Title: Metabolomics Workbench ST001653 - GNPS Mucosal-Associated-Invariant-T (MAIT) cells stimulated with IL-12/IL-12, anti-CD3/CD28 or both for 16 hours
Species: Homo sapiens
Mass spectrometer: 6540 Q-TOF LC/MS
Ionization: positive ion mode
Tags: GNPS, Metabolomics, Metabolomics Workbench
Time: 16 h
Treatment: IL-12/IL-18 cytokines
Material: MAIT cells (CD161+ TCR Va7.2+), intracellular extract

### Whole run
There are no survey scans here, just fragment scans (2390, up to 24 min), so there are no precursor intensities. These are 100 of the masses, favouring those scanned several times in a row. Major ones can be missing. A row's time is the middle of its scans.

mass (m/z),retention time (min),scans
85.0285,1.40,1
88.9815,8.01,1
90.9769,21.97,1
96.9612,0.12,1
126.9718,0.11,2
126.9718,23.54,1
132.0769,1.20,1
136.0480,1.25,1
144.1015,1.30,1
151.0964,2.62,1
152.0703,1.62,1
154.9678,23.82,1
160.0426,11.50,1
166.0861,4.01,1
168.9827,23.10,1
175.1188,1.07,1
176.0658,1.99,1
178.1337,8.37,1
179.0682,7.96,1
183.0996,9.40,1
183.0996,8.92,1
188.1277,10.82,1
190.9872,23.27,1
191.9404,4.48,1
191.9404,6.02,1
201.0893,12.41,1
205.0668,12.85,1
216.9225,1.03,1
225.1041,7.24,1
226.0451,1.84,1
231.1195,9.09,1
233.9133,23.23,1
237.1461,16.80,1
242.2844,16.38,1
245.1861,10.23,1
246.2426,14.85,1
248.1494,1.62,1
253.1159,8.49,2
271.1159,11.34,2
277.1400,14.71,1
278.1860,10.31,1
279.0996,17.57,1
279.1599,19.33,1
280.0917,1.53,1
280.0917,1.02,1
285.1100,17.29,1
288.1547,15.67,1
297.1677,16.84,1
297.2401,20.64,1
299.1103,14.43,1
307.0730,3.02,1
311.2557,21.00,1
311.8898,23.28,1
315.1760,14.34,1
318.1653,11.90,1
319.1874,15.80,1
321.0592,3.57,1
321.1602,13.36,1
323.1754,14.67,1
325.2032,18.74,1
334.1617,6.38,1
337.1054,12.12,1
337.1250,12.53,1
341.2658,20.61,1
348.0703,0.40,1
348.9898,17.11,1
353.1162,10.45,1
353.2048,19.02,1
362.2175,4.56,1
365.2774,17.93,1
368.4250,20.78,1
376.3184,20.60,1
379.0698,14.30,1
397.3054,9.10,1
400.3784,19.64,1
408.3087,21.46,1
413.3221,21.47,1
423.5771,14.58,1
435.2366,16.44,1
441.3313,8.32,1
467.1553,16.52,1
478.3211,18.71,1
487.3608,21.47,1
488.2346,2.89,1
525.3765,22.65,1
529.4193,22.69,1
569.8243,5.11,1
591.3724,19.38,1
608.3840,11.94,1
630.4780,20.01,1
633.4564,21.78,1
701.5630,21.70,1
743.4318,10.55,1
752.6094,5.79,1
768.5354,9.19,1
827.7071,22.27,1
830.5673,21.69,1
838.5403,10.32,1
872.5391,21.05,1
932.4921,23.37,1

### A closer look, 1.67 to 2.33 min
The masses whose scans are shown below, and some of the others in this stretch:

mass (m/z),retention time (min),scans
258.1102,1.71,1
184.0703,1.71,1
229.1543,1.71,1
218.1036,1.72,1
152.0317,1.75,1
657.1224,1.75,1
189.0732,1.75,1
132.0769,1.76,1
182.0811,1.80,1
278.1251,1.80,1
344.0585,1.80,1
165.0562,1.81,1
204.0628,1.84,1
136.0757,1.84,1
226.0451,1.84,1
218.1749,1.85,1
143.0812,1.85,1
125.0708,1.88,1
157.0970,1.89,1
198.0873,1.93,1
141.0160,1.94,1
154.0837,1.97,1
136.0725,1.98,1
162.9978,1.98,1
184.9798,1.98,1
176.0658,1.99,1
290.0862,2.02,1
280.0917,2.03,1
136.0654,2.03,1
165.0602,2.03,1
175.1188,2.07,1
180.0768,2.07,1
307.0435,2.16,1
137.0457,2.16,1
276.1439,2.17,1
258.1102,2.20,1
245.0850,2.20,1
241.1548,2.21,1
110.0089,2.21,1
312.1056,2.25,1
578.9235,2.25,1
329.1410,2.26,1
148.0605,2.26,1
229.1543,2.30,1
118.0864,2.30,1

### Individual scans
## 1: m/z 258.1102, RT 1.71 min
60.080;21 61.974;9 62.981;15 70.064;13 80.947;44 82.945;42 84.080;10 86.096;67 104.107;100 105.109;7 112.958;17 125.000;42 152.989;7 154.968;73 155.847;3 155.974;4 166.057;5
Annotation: Composition C8H21NO6P+; not identified further. Class: Glycerophospholipids.
Fragment ions: 70.064 = C4H8N+; 84.080 = C5H10N+; 86.096 = C5H12N+; 104.107 = C5H14NO+; 125.000 = C2H6O4P+

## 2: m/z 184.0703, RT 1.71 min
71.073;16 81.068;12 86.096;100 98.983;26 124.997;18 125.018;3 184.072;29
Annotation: Mass differences fit C3H9N to 124.997. No formula scored well. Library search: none.

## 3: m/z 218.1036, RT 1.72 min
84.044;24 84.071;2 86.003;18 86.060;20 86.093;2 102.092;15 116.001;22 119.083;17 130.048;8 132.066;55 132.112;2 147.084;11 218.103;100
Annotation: Small ions: 132.066 C5H10NO3+, 86.060 C4H8NO+, 84.044 C4H6NO+. Possible markers: 84.044 (glutamate or glutamine fragment). No formula scored well. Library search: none.

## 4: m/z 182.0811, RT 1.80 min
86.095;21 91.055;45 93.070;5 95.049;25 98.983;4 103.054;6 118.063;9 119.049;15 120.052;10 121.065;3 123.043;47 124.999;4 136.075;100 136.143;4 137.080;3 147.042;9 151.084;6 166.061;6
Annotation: Tentative: Tyrosine (C9H11NO3, [M+H]+), NC(Cc1ccc(O)cc1)C(=O)O, or a close isomer.
Fragment ions: 91.055 = C7H7+; 95.049 = C6H7O+; 103.054 = C8H7+; 119.049 = C8H7O+; 123.043 = C7H7O2+; 136.075 = C8H10NO+

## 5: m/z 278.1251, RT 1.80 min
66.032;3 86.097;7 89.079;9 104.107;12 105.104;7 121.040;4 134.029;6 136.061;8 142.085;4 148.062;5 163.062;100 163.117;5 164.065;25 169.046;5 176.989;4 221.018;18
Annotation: Tentatively Queuine, Nc1nc2[nH]cc(CNC3C=CC(O)C3O)c2c(=O)[nH]1 (C12H15N5O3, [M+H]+). This scan alone may not settle the call.
Ranked candidates for C12H15N5O3 [M+H]+: 0.58 Queuine, Nc1nc2[nH]cc(CNC3C=CC(O)C3O)c2c(=O)[nH]1; 0.42 other
Fragment ions: 86.097 = C5H12N+; 136.061 = C5H6N5+; 148.062 = C6H6N5+; 163.062 = C7H7N4O+

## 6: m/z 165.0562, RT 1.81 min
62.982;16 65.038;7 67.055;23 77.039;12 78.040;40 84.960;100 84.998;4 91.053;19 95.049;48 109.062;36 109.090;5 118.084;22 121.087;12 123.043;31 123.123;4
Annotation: Small ions: 77.039 C6H5+, 67.055 C5H7+. No formula scored well. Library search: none.

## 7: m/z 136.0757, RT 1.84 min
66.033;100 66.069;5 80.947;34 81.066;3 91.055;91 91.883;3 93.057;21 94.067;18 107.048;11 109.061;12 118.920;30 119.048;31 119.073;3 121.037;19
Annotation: Composition C8H10NO+; not identified further. May be an in-source fragment.
Fragment ions: 66.033 = C4H4N+; 91.055 = C7H7+

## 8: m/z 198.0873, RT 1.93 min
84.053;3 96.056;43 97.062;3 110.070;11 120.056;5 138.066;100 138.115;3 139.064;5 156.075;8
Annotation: C8H12N3O3+; most likely C8H11N3O3 as [M+H]+. No structure assigned.
Ranked candidates for C8H11N3O3 [M+H]+: 0.19 3-(2-acetamido-1H-imidazol-5-yl)propanoic acid, CC(=O)Nc1ncc(CCC(=O)O)[nH]1; 0.03 CC(=O)Nc1nc[nH]c1CCC(=O)O (in silico); 0.78 other
Fragment ions: 96.056 = C4H6N3+; 120.056 = C6H6N3+; 138.066 = C6H8N3O+

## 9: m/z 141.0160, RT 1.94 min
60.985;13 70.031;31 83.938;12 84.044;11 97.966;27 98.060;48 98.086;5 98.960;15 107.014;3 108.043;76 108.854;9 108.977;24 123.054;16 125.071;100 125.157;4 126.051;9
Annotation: No formula scored well. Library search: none.

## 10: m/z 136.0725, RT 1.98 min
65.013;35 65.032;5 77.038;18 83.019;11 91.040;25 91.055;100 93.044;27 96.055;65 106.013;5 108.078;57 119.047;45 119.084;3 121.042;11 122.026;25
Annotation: Mass differences fit NH3 to 119.047, CO to 108.078. Small ions: 96.055 C4H6N3+. No formula scored well. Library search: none.

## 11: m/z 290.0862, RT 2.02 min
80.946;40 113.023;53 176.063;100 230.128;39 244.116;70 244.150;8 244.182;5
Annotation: Best ion formula, uncertain: C10H13N5NaO4+.

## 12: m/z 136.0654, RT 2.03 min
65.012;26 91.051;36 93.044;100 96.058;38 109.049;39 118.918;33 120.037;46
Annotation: No formula scored well. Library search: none.

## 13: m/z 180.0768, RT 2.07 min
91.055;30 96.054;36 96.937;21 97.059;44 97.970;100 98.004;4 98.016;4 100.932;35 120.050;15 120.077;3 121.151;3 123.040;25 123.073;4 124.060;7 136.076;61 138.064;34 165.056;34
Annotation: C8H10N3O2+; most likely C8H9N3O2 as [M+H]+. No structure assigned. Much of the strong signal is not assigned to this ion.

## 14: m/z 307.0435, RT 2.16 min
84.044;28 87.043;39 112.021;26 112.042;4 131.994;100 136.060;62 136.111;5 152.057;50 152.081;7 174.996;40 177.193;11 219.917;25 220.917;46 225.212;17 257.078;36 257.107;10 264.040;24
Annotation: Small ions: 87.043 C4H7O2+, 84.044 C4H6NO+. Possible markers: 84.044 (glutamate or glutamine fragment). No formula scored well. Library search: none.

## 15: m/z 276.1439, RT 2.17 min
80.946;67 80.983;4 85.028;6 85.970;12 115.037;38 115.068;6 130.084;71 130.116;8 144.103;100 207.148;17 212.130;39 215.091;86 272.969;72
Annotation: Best ion formula, uncertain: C12H22NO6+. Another ion of the same compound would help confirm this.

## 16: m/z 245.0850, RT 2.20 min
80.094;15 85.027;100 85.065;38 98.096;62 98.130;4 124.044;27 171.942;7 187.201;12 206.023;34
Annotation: Small ions: 85.065 C5H9O+. No formula scored well. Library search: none.

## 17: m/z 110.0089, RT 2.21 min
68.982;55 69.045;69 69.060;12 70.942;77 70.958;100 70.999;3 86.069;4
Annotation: Reads as inorganic or metal-containing ion.

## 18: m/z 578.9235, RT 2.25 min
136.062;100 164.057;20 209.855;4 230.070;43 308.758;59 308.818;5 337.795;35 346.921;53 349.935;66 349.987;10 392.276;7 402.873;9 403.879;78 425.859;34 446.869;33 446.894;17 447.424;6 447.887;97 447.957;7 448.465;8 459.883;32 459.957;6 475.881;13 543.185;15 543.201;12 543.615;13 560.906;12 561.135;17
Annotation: Reads as inorganic or metal-containing ion.

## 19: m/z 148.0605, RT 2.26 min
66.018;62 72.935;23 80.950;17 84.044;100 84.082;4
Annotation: Composition C5H10NO4+; not identified further.
Fragment ions: 84.044 = C4H6NO+

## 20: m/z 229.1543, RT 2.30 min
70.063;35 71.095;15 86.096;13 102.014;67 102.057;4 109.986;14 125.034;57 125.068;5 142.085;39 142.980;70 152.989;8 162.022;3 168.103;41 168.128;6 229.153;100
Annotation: Composition C11H21N2O3+; not identified further. This scan alone may not settle the call.

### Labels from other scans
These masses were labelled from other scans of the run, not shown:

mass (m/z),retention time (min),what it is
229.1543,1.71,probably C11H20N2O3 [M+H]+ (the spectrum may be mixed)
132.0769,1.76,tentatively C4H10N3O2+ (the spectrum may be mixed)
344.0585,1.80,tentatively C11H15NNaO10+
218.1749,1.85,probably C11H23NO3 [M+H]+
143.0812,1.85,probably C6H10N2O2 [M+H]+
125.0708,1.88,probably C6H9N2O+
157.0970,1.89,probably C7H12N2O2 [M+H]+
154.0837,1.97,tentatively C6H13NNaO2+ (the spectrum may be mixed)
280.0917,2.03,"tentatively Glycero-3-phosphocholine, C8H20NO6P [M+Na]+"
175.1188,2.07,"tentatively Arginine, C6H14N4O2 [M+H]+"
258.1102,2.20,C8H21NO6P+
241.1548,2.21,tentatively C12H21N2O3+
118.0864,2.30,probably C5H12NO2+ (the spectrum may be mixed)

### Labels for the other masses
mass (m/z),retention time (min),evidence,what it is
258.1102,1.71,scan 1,C8H21NO6P+
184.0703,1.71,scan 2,not assigned
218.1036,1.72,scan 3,not assigned
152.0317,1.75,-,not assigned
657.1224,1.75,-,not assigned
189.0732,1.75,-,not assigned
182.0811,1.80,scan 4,"tentatively Tyrosine or an isomer, C9H11NO3 [M+H]+"
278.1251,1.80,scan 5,"tentatively Queuine, C12H15N5O3 [M+H]+"
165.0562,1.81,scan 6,not assigned
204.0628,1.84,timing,probably [M+Na]+ of the molecule that gives 182.0811 (tentatively Tyrosine or an isomer)
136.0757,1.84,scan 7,C8H10NO+
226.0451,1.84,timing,probably [M+2Na-H]+ of the molecule that gives 182.0811 (tentatively Tyrosine or an isomer)
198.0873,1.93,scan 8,probably C8H11N3O3 [M+H]+
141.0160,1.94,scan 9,not assigned
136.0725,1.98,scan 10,not assigned
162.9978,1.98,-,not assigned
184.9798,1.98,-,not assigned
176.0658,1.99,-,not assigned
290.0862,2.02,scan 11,tentatively C10H13N5NaO4+
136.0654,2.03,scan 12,not assigned
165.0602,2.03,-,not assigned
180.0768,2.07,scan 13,probably C8H9N3O2 [M+H]+ (the spectrum may be mixed)
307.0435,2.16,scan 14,not assigned
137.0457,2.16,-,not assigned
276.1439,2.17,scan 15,tentatively C12H22NO6+
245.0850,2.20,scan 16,not assigned
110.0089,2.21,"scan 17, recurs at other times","probably an inorganic or metal-containing ion (perhaps background, or a peak's tail)"
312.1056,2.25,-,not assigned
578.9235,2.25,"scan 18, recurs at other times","probably an inorganic or metal-containing ion (perhaps background, or a peak's tail)"
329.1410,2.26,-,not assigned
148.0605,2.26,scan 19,C5H10NO4+
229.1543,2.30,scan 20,probably C11H21N2O3+

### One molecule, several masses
- At 1.80 min, 3 masses probably come from one molecule, tentatively Tyrosine or an isomer (C9H11NO3): 182.0811 [M+H]+, 204.0628 [M+Na]+ and 226.0451 [M+2Na-H]+.